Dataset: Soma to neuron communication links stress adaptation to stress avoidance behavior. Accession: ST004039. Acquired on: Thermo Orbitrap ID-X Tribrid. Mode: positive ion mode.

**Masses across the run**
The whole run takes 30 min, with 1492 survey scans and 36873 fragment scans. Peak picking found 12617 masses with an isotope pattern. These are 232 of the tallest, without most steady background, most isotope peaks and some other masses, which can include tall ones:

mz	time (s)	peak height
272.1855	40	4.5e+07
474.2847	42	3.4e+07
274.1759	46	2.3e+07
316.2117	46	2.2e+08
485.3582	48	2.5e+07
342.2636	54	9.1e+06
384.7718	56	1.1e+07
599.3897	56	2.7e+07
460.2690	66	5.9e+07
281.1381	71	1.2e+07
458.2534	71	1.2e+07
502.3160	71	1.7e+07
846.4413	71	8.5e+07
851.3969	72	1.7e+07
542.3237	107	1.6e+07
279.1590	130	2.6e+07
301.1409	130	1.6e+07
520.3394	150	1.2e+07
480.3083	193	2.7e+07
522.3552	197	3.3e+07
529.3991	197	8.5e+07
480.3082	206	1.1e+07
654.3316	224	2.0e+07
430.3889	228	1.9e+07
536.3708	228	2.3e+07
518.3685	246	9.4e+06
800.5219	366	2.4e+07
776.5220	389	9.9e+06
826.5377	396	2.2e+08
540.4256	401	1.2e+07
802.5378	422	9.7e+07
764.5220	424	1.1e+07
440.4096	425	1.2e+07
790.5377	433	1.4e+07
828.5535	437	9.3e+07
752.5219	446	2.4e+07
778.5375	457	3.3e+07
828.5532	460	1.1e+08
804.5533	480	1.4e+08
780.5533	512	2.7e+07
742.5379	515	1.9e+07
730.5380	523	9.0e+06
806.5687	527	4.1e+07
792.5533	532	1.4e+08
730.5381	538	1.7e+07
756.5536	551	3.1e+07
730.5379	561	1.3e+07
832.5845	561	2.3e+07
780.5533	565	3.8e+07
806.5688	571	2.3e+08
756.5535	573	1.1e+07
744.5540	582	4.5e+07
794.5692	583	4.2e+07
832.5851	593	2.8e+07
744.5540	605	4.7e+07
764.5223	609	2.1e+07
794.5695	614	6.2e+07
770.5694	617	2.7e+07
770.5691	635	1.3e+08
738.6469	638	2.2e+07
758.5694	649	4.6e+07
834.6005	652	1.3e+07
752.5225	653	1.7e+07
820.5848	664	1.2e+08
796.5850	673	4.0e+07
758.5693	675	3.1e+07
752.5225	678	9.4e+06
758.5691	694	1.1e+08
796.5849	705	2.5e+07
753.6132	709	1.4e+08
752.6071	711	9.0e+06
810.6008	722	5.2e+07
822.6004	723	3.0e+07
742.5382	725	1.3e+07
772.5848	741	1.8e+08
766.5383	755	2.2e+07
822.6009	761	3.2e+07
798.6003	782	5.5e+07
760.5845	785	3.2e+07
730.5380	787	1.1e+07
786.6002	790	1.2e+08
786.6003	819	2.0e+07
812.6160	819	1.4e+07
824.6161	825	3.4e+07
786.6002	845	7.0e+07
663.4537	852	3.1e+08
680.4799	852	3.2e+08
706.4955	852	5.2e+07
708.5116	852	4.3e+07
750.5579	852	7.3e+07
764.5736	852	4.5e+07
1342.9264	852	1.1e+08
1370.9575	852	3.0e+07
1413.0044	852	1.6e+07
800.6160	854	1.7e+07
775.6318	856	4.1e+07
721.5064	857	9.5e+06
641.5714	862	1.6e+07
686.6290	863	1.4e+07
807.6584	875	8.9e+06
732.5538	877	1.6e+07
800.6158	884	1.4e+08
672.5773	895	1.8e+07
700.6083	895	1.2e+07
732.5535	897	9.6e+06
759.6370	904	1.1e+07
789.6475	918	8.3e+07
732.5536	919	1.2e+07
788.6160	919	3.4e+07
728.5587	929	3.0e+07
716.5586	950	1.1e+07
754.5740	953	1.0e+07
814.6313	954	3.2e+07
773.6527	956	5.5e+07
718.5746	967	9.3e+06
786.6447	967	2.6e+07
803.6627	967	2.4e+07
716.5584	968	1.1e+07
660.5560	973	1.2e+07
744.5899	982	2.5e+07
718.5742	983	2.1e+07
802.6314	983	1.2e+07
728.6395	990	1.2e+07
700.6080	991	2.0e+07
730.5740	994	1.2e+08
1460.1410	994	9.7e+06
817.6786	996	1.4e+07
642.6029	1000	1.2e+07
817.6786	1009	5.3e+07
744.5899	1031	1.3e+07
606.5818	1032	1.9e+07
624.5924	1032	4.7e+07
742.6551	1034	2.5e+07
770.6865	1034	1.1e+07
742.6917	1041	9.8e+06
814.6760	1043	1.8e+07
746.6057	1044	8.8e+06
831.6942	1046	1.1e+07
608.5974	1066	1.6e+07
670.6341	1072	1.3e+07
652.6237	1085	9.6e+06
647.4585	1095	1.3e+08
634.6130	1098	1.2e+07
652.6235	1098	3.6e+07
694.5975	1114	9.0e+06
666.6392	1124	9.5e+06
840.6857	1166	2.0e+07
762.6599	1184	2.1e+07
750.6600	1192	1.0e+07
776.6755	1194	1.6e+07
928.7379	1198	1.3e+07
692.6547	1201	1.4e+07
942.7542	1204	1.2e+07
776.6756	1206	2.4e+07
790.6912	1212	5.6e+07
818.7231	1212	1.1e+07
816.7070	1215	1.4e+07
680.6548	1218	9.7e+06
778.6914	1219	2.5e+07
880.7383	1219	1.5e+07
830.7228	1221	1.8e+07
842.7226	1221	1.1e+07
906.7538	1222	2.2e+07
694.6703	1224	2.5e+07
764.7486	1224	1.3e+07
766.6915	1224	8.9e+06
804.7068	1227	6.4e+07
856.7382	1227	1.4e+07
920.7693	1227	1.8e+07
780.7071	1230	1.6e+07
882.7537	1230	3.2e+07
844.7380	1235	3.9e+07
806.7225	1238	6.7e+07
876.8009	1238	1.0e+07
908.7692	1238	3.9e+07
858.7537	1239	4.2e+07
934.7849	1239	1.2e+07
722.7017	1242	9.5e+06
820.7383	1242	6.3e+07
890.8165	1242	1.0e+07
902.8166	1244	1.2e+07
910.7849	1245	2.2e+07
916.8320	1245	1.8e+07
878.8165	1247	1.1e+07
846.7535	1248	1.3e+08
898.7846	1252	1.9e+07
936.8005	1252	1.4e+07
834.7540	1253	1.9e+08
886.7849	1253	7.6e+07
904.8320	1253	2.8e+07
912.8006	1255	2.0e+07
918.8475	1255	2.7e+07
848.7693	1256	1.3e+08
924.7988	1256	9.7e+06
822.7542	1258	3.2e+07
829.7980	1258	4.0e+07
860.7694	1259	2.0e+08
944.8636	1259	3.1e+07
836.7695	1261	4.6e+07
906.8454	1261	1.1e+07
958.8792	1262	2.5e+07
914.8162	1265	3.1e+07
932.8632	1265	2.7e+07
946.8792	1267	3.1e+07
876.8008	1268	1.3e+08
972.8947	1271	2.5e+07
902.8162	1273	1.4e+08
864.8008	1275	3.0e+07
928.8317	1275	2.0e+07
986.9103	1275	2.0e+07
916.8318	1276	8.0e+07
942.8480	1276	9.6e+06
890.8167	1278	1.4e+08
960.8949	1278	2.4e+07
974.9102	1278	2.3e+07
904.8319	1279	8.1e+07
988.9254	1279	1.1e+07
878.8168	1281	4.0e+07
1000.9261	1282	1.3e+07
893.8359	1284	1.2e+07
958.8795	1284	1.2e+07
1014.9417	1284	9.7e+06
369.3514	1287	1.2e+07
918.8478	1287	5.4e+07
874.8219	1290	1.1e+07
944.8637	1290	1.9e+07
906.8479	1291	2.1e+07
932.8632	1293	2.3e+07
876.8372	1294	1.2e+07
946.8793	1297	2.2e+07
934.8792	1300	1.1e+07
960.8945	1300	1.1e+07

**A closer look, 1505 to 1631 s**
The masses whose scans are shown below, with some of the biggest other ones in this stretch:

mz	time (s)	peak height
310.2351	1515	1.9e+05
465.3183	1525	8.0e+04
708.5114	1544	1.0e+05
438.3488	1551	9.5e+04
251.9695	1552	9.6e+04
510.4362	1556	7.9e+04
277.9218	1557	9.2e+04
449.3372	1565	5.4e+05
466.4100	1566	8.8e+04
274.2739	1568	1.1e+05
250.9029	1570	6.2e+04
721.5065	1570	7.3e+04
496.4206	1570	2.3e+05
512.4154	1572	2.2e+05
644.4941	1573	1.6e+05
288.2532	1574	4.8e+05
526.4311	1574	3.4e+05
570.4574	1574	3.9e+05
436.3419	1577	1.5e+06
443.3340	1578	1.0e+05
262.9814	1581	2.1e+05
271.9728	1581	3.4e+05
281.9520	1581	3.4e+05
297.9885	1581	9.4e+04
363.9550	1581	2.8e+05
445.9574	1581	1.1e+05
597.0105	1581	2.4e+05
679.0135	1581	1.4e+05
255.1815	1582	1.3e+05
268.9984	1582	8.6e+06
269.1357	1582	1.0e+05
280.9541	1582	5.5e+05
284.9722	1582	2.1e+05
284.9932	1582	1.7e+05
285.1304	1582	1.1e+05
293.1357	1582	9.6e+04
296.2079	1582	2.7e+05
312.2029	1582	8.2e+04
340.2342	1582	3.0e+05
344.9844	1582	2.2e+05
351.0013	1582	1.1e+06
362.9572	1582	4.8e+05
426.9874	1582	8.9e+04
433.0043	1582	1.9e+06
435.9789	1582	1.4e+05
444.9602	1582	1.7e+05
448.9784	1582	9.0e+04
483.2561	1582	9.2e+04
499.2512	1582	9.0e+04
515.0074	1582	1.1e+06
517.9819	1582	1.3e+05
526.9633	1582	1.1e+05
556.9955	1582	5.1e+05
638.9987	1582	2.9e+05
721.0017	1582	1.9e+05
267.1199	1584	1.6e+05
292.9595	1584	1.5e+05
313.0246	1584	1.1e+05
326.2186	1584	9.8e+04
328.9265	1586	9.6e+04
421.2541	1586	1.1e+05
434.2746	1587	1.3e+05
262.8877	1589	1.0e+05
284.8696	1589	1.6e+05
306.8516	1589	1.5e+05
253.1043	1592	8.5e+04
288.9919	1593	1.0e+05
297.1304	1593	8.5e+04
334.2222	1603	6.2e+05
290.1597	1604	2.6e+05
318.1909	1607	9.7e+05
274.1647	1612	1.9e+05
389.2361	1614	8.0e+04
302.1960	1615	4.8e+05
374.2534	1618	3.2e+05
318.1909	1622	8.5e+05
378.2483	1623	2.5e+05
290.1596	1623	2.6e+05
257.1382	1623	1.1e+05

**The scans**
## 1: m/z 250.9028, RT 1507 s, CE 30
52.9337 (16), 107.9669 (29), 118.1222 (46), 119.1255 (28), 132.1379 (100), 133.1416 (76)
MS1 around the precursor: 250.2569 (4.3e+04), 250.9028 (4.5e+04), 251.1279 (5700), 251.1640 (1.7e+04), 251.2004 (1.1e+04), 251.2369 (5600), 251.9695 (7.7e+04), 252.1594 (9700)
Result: No annotation. The spectrum may be mixed.

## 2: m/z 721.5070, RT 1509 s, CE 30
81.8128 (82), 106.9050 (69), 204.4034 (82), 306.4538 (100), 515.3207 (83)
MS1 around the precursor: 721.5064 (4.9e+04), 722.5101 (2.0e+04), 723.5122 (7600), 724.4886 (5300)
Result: Ion formula probably C36H74NaO12+. Another ion of the same compound would help confirm this. Much of the strong signal is not assigned to this ion.

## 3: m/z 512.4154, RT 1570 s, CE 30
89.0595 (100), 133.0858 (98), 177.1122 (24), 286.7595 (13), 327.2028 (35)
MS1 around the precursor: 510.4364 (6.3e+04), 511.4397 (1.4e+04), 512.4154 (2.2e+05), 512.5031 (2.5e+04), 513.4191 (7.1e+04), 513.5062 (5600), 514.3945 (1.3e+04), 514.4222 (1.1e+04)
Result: Ion C26H58NO8+, likely [M+NH4]+ of C26H54O8; structure open. (p = 0.96). Likely class: Organooxygen compounds.
Peaks:
- 89.0595: C4H9O2+
- 133.0858: C6H13O3+
- 177.1122: C8H17O4+

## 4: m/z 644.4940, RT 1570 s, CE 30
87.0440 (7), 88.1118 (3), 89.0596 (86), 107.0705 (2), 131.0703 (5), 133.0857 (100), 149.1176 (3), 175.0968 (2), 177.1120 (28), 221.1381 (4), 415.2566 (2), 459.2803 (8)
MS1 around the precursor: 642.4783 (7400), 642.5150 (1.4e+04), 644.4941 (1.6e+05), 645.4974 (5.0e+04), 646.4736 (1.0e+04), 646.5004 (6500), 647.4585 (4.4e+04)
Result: Ion C32H70NO11+, likely [M+NH4]+ of C32H66O11; structure open. (p = 0.90). Likely class: Organooxygen compounds.
Peaks:
- 87.0440: C4H7O2+
- 89.0596: C4H9O2+
- 131.0703: C6H11O3+
- 133.0857: C6H13O3+
- 177.1120: C8H17O4+
- 221.1381: C10H21O5+
- 459.2803: C20H43O11+ (loss of C12H27N)
Structure candidates for C32H66O11 [M+NH4]+, most likely first:
- CCCCCCCCCCCCOCCOCCOCCOCCOCCOCCOCCOCCOCCOCCO (0.37)
- CC(C)CC(C)CC(CC(C)C)OCCOCCOCCOCCOCCOCCOCCOCCOCCOCCO (0.06)
- CCCCCCCCCCC(C)OCCOCCOCCOCCOCCOCCOCCOCCOCCOCCO (in silico) (0.04)
- not listed (0.53)

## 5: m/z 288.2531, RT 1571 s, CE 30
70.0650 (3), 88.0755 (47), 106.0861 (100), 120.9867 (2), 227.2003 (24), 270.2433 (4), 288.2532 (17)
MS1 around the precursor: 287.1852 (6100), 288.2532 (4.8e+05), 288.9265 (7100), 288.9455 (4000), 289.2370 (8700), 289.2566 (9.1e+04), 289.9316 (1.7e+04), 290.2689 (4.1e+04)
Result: Level 2: Lauryl diethanolamide | C16H33NO3 | [M+H]+ | CCCCCCCCCCCC(=O)N(CCO)CCO Branching and double-bond position are not determined by this spectrum. (Fatty Acyls).
Peaks:
- 70.0650: C4H8N+
- 88.0755: C4H10NO+
- 106.0861: C4H12NO2+ (loss of C12H22O)
- 227.2003: C14H27O2+ (loss of C2H7NO)
- 270.2433: C16H32NO2+ (loss of H2O)
- 288.2532: precursor

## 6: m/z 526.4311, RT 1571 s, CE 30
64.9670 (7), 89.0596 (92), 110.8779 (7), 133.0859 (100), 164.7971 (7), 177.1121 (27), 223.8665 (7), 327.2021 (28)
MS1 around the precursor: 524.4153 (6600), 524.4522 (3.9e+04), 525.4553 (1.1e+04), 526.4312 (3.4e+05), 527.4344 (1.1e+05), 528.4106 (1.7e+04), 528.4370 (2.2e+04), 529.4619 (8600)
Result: Ion C27H60NO8+, likely [M+NH4]+ of C27H56O8; structure open. (p = 0.97). Likely class: Organooxygen compounds.
Structure candidates for C27H56O8 [M+NH4]+, most likely first:
- CCCCCCCCCCCCCOCCOCCOCCOCCOCCOCCOCCO (0.19)
- CCCCCCCCCCCC(C)OCCOCCOCCOCCOCCOCCOCCO (in silico) (0.10)
- not listed (0.71)

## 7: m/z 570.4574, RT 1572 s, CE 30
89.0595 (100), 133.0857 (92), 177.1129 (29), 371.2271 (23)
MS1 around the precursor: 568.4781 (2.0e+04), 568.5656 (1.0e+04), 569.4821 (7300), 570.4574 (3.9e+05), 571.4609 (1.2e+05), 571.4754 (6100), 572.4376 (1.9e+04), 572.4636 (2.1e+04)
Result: Ion C29H64NO9+, likely [M+NH4]+ of C29H60O9; structure open. (p = 0.96). Likely class: Organooxygen compounds.
Peaks:
- 89.0595: C4H9O2+
- 133.0857: C6H13O3+
- 371.2271: C16H35O9+ (loss of C13H29N)
Structure candidates for C29H60O9 [M+NH4]+, most likely first:
- CCCCCCCCCCCC(C)OCCOCCOCCOCCOCCOCCOCCOCCO (0.26)
- CCCCCCCCCCCCCOCCOCCOCCOCCOCCOCCOCCOCCO (0.14)
- CCCCCCCCCCC(CC)OCCOCCOCCOCCOCCOCCOCCOCCO (in silico) (0.04)
- CCCCCCC(CCCCCC)OCCOCCOCCOCCOCCOCCOCCOCCO (in silico) (0.03)
- not listed (0.53)

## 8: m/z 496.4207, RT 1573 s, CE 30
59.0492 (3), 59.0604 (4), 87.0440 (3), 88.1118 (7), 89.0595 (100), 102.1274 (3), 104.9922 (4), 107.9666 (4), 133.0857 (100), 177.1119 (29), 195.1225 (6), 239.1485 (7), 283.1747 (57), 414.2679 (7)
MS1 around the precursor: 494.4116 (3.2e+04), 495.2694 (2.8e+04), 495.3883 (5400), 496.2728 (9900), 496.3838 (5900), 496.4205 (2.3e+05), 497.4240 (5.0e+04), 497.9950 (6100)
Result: Ion C26H58NO7+, likely [M+NH4]+ of C26H54O7; structure open. (p = 0.90). Likely class: Organooxygen compounds.
Peaks:
- 195.1225: C8H19O5+
- 239.1485: C10H23O6+
- 283.1747: C12H27O7+

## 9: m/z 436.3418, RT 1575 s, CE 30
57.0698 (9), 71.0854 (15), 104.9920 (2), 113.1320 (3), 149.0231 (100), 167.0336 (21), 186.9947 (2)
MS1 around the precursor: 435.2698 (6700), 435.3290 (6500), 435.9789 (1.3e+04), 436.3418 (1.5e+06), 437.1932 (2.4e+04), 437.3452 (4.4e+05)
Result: Ion C26H46NO4+, likely [M+NH4]+ of C26H42O4; structure open. (p = 0.96). Likely class: Benzene and substituted derivatives.
Peaks:
- 57.0698: C4H9+
- 71.0854: C5H11+
- 149.0231: C8H5O3+
- 167.0336: C8H7O4+

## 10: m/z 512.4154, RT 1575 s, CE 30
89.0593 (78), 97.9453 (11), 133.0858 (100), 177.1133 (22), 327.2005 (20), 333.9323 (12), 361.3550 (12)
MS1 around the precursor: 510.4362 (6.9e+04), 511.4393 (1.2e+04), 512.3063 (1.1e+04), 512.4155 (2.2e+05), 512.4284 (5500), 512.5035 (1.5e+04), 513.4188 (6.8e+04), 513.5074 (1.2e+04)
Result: Ion C26H58NO8+, likely [M+NH4]+ of C26H54O8; structure open. (p = 0.95). Likely class: Organooxygen compounds.
Peaks:
- 89.0593: C4H9O2+
- 133.0858: C6H13O3+
- 327.2005: C14H31O8+ (loss of C12H27N)

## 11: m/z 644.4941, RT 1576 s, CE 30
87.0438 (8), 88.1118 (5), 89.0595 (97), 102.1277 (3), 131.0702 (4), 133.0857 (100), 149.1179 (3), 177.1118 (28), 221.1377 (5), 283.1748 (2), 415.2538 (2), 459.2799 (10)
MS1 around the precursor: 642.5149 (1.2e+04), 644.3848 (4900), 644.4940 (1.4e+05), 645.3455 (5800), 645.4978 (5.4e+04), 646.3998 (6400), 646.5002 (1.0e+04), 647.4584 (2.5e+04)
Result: Composition C32H70NO11+; not identified further. (p = 0.96). Likely class: Organooxygen compounds.
Peaks:
- 87.0438: C4H7O2+
- 89.0595: C4H9O2+
- 133.0857: C6H13O3+
- 177.1118: C8H17O4+
- 221.1377: C10H21O5+
- 459.2799: C20H43O11+ (loss of C12H27N)

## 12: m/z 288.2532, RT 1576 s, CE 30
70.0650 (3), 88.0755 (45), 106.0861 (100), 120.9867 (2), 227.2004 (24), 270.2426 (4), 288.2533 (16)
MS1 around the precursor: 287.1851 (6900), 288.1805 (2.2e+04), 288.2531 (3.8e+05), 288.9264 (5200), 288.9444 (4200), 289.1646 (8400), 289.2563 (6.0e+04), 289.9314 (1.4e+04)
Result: [M+H]+, C16H33NO3, CCCCCCCCCCCC(=O)N(CCO)CCO, Lauryl diethanolamide [level 2] Branching and double-bond position are not determined by this spectrum. Belongs to Lipids and lipid-like molecules / Fatty Acyls.
Peaks:
- 70.0650: C4H8N+
- 88.0755: C4H10NO+
- 106.0861: C4H12NO2+ (loss of C12H22O)
- 227.2004: C14H27O2+ (loss of C2H7NO)
- 270.2426: C16H32NO2+ (loss of H2O)
- 288.2533: precursor

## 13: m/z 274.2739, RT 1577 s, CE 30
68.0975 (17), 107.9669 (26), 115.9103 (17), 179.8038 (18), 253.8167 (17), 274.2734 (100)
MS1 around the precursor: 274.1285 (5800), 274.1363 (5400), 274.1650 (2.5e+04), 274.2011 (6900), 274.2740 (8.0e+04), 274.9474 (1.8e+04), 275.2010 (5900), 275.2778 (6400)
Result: Ion formula probably C16H36NO2+.

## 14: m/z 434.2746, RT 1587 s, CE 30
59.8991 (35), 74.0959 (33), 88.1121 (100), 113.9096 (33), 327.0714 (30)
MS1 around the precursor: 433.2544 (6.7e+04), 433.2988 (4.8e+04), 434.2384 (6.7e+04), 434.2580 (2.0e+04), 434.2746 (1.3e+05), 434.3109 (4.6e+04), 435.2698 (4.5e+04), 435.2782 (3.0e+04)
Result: Ion formula probably C21H40NO8+. (p = 0.51) The spectrum may be mixed.
Peaks:
- 74.0959: C4H12N+
- 88.1121: C5H14N+

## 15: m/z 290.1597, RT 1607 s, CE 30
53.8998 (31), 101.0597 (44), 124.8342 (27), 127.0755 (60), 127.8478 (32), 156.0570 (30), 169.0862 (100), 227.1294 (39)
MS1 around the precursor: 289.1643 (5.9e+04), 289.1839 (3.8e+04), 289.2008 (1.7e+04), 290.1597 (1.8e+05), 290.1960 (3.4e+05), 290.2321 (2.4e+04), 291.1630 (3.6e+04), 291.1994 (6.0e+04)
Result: Composition C13H24NO6+; not identified further. (p = 0.95).
Peaks:
- 101.0597: C5H9O2+ (loss of C8H15NO4)
- 127.0755: C7H11O2+ (loss of C6H13NO4)
- 156.0570: C11H8O+•
- 169.0862: C9H13O3+ (loss of C4H11NO3)

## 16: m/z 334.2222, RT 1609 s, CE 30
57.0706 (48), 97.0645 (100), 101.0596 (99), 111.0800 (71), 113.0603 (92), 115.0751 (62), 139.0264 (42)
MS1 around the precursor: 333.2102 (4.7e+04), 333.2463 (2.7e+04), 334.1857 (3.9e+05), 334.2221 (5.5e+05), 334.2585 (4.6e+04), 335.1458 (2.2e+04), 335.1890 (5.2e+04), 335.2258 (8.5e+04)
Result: Composition C16H32NO6+; not identified further. (p = 0.92).
Peaks:
- 57.0706: C4H9+
- 97.0645: C6H9O+
- 101.0596: C5H9O2+
- 111.0800: C7H11O+
- 113.0603: C6H9O2+
- 115.0751: C6H11O2+

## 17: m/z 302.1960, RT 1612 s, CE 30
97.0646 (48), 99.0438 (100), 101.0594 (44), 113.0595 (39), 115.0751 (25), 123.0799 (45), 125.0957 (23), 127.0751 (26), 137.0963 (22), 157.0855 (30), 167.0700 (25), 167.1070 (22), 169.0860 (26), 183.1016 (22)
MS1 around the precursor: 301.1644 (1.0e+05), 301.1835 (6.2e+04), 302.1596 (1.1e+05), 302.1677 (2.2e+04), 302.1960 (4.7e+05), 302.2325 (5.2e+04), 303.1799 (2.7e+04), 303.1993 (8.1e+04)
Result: Composition C15H28NO5+; not identified further. (p = 1.00).
Peaks:
- 97.0646: C6H9O+
- 99.0438: C5H7O2+
- 101.0594: C5H9O2+
- 113.0595: C6H9O2+ (loss of C9H19NO3)
- 115.0751: C6H11O2+ (loss of C9H17NO3)
- 123.0799: C8H11O+ (loss of C7H17NO4)
- 125.0957: C8H13O+ (loss of C7H15NO4)
- 127.0751: C7H11O2+ (loss of C8H17NO3)
- 137.0963: C9H13O+ (loss of C6H15NO4)
- 157.0855: C8H13O3+ (loss of C7H15NO2)
- 167.1070: C10H15O2+ (loss of C5H13NO3)
- 169.0860: C9H13O3+ (loss of C6H15NO2)
- 183.1016: C10H15O3+ (loss of C5H13NO2)

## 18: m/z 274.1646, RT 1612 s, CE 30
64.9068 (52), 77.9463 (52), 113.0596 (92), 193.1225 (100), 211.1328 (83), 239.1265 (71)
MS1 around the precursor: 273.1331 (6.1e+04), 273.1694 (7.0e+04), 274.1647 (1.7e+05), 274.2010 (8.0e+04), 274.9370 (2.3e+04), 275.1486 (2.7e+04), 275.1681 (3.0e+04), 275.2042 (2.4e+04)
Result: Ion C13H24NO5+, likely [M+NH4]+ of C13H20O5; structure open. (p = 0.94).
Peaks:
- 113.0596: C6H9O2+ (loss of C7H15NO3)
- 193.1225: C12H17O2+
- 211.1328: C12H19O3+ (loss of CH5NO2)
- 239.1265: C13H19O4+ (loss of H2O + NH3)

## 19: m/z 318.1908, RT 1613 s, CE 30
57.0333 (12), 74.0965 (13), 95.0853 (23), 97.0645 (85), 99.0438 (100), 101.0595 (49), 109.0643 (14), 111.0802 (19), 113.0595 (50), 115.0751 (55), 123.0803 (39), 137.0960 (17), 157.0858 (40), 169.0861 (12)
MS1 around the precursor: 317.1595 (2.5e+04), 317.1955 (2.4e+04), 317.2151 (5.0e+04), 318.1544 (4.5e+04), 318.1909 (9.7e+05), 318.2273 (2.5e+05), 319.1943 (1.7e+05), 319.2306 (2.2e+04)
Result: Composition C15H28NO6+; not identified further. (p = 0.98).
Peaks:
- 57.0333: C3H5O+
- 95.0853: C7H11+
- 97.0645: C6H9O+
- 99.0438: C5H7O2+
- 101.0595: C5H9O2+
- 109.0643: C7H9O+
- 111.0802: C7H11O+
- 113.0595: C6H9O2+
- 115.0751: C6H11O2+
- 123.0803: C8H11O+ (loss of C7H17NO5)
- 137.0960: C9H13O+ (loss of C6H15NO5)
- 157.0858: C8H13O3+ (loss of C7H15NO3)
- 169.0861: C9H13O3+ (loss of C6H15NO3)

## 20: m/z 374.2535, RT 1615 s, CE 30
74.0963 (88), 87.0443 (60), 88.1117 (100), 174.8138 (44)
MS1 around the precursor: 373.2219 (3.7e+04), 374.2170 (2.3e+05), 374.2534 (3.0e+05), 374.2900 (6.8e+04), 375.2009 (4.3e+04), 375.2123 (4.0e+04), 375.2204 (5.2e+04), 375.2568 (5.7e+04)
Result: Composition C19H36NO6+; not identified further. (p = 0.90).
Peaks:
- 74.0963: C4H12N+
- 87.0443: C4H7O2+
- 88.1117: C5H14N+

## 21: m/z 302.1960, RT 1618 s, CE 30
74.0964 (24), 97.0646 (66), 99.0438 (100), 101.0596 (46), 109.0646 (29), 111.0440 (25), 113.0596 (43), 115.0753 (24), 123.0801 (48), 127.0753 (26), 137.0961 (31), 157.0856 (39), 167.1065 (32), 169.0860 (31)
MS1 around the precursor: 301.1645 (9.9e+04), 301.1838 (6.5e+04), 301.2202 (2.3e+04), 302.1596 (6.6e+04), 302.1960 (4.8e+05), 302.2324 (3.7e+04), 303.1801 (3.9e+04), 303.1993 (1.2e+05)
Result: Composition C15H28NO5+; not identified further. (p = 1.00).
Peaks:
- 97.0646: C6H9O+
- 99.0438: C5H7O2+
- 101.0596: C5H9O2+
- 109.0646: C7H9O+ (loss of C8H19NO4)
- 111.0440: C6H7O2+ (loss of C9H21NO3)
- 113.0596: C6H9O2+ (loss of C9H19NO3)
- 115.0753: C6H11O2+ (loss of C9H17NO3)
- 123.0801: C8H11O+ (loss of C7H17NO4)
- 127.0753: C7H11O2+ (loss of C8H17NO3)
- 137.0961: C9H13O+ (loss of C6H15NO4)
- 157.0856: C8H13O3+ (loss of C7H15NO2)
- 167.1065: C10H15O2+ (loss of C5H13NO3)
- 169.0860: C9H13O3+ (loss of C6H15NO2)

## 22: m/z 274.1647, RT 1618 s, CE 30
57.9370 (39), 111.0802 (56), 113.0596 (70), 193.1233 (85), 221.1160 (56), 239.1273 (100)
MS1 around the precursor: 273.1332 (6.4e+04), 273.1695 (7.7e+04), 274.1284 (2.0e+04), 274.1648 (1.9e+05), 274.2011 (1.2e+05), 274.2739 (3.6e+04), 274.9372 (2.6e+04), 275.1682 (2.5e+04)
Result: Ion C13H24NO5+, likely [M+NH4]+ of C13H20O5; structure open. (p = 0.95).
Peaks:
- 111.0802: C7H11O+ (loss of C6H13NO4)
- 113.0596: C6H9O2+ (loss of C7H15NO3)
- 221.1160: C13H17O3+ (loss of 2 H2O + NH3)
- 239.1273: C13H19O4+ (loss of H2O + NH3)

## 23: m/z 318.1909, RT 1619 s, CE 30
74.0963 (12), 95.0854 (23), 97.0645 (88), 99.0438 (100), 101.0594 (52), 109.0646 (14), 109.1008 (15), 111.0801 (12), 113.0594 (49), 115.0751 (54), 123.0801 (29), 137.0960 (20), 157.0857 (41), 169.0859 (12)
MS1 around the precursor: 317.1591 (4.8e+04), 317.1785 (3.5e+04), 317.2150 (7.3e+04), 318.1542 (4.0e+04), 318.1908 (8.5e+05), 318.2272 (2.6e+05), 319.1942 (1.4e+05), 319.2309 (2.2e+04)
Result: Ion C15H28NO6+, likely [M+NH4]+ of C15H24O6; structure open. (p = 0.91).
Peaks:
- 95.0854: C7H11+
- 97.0645: C6H9O+
- 99.0438: C5H7O2+
- 101.0594: C5H9O2+
- 109.0646: C7H9O+
- 109.1008: C8H13+
- 111.0801: C7H11O+
- 113.0594: C6H9O2+
- 115.0751: C6H11O2+
- 123.0801: C8H11O+ (loss of C7H17NO5)
- 137.0960: C9H13O+ (loss of C6H15NO5)
- 157.0857: C8H13O3+ (loss of C7H15NO3)
- 169.0859: C9H13O3+ (loss of C6H15NO3)

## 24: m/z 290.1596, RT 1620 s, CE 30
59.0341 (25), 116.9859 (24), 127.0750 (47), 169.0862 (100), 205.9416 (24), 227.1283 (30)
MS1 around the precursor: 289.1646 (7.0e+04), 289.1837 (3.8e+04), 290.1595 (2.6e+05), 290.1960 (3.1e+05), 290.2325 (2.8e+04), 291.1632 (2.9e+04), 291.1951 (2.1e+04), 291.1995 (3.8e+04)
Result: Composition C13H24NO6+; not identified further. (p = 0.95).
Peaks:
- 127.0750: C7H11O2+ (loss of C6H13NO4)
- 169.0862: C9H13O3+ (loss of C4H11NO3)
- 227.1283: C12H19O4+ (loss of CH5NO2)

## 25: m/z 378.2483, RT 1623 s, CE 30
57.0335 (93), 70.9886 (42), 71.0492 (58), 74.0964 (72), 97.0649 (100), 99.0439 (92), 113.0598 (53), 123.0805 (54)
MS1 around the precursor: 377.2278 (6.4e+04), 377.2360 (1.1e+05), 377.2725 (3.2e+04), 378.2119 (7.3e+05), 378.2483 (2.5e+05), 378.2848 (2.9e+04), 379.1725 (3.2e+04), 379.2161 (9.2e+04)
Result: Composition C18H36NO7+; not identified further. (p = 0.96).
Peaks:
- 57.0335: C3H5O+
- 71.0492: C4H7O+
- 74.0964: C4H12N+
- 97.0649: C6H9O+
- 99.0439: C5H7O2+
- 113.0598: C6H9O2+
- 123.0805: C8H11O+

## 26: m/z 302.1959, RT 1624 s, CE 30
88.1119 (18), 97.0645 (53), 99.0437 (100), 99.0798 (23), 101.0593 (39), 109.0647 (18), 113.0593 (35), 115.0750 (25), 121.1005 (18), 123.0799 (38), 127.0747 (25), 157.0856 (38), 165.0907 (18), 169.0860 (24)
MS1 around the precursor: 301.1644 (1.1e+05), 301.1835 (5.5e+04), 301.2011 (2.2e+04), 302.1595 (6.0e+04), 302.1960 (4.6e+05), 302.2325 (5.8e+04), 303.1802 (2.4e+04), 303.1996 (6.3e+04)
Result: Ion C15H28NO5+, likely [M+NH4]+ of C15H24O5; structure open. (p = 0.98).
Peaks:
- 97.0645: C6H9O+
- 99.0437: C5H7O2+
- 99.0798: C6H11O+
- 101.0593: C5H9O2+
- 109.0647: C7H9O+ (loss of C8H19NO4)
- 113.0593: C6H9O2+ (loss of C9H19NO3)
- 115.0750: C6H11O2+ (loss of C9H17NO3)
- 121.1005: C9H13+ (loss of C6H15NO5)
- 123.0799: C8H11O+ (loss of C7H17NO4)
- 127.0747: C7H11O2+ (loss of C8H17NO3)
- 157.0856: C8H13O3+ (loss of C7H15NO2)
- 165.0907: C10H13O2+
- 169.0860: C9H13O3+ (loss of C6H15NO2)

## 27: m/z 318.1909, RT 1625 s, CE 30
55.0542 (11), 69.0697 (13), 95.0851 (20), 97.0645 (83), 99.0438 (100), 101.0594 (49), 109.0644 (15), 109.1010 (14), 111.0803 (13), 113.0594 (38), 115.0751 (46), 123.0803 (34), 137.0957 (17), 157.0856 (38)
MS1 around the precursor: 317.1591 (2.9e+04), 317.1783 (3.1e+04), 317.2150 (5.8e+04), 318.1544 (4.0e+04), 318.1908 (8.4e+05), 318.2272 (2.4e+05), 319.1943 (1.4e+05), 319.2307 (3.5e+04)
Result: Composition C15H28NO6+; not identified further. (p = 0.94).
Peaks:
- 55.0542: C4H7+
- 69.0697: C5H9+
- 95.0851: C7H11+
- 97.0645: C6H9O+
- 99.0438: C5H7O2+
- 101.0594: C5H9O2+
- 109.0644: C7H9O+
- 109.1010: C8H13+
- 111.0803: C7H11O+
- 113.0594: C6H9O2+
- 115.0751: C6H11O2+
- 123.0803: C8H11O+ (loss of C7H17NO5)
- 137.0957: C9H13O+ (loss of C6H15NO5)
- 157.0856: C8H13O3+ (loss of C7H15NO3)

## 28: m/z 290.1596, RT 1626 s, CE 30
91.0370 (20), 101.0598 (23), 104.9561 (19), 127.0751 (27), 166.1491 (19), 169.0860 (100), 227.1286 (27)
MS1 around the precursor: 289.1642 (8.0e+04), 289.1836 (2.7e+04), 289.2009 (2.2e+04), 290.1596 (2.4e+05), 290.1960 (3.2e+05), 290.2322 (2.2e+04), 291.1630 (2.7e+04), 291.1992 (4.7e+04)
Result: Composition C13H24NO6+; not identified further. (p = 0.95).
Peaks:
- 101.0598: C5H9O2+ (loss of C8H15NO4)
- 127.0751: C7H11O2+ (loss of C6H13NO4)
- 169.0860: C9H13O3+ (loss of C4H11NO3)

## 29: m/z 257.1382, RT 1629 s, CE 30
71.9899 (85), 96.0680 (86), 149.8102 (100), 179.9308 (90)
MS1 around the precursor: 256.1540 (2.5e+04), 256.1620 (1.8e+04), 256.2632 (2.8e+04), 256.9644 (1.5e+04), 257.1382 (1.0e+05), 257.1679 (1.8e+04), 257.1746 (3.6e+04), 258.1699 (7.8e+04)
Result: Composition C13H21O5+; not identified further. Another ion of the same compound would help confirm this. Much of the strong signal is not assigned to this ion.

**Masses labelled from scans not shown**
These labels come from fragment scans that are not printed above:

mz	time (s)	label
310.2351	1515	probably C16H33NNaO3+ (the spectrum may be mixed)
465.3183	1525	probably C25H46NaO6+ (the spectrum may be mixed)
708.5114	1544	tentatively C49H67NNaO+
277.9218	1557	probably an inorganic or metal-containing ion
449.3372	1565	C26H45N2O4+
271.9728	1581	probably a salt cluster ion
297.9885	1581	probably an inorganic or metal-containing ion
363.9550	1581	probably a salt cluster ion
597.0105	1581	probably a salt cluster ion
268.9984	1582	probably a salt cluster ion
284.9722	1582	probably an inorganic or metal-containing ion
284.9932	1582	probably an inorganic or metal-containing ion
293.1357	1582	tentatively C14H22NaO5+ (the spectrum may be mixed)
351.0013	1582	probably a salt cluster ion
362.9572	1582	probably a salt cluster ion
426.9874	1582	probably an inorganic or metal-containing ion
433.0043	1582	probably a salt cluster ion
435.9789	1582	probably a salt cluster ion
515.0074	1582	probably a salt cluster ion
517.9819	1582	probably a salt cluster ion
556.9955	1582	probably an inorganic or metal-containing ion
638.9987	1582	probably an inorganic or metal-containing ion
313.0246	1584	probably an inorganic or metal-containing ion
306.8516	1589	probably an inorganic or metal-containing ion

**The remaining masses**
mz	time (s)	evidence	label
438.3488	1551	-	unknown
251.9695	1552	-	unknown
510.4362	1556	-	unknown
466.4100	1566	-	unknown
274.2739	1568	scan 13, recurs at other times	tentatively C16H36NO2+ (perhaps background, or a peak's tail)
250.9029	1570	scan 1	unknown
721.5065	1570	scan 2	tentatively C36H74NaO12+ (the spectrum may be mixed)
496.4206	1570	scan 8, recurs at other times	probably C26H54O7 [M+NH4]+ (perhaps background, or a peak's tail)
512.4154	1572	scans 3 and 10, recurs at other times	probably C26H54O8 [M+NH4]+ (perhaps background, or a peak's tail)
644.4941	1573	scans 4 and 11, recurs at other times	probably C32H66O11 [M+NH4]+ (perhaps background, or a peak's tail)
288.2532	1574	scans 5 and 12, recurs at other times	putatively Lauryl diethanolamide or an isomer, C16H33NO3 [M+H]+, usually a lab contaminant (perhaps background, or a peak's tail)
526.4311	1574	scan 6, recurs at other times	probably C27H56O8 [M+NH4]+ (perhaps background, or a peak's tail)
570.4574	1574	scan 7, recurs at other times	probably C29H60O9 [M+NH4]+ (perhaps background, or a peak's tail)
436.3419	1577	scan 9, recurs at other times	probably C26H42O4 [M+NH4]+ (perhaps background, or a peak's tail)
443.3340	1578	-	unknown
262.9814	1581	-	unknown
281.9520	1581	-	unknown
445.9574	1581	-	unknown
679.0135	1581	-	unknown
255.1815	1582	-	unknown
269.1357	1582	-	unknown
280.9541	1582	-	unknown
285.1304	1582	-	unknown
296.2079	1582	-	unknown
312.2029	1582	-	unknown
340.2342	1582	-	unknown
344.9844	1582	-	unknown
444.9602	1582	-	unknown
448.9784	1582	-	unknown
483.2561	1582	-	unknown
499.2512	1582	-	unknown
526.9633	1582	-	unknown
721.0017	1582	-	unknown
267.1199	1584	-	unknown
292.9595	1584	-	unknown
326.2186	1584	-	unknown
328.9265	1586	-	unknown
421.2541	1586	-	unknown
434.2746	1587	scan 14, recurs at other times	tentatively C21H40NO8+ (the spectrum may be mixed) (perhaps background, or a peak's tail)
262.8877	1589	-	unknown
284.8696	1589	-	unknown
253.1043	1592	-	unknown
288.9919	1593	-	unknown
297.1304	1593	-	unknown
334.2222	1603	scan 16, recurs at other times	C16H32NO6+ (perhaps background, or a peak's tail)
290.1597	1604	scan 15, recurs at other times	C13H24NO6+ (perhaps background, or a peak's tail)
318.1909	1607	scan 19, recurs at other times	C15H28NO6+ (perhaps background, or a peak's tail)
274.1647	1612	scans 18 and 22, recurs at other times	probably C13H20O5 [M+NH4]+ (perhaps background, or a peak's tail)
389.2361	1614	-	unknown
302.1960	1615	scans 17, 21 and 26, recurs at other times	probably C15H24O5 [M+NH4]+ (perhaps background, or a peak's tail)
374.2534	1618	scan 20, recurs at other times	C19H36NO6+ (perhaps background, or a peak's tail)
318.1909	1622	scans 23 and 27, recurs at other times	probably C15H24O6 [M+NH4]+ (perhaps background, or a peak's tail)
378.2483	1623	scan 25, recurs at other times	C18H36NO7+ (perhaps background, or a peak's tail)
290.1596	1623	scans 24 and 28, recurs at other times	C13H24NO6+ (perhaps background, or a peak's tail)
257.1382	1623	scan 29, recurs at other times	probably C13H21O5+ (the spectrum may be mixed) (perhaps background, or a peak's tail)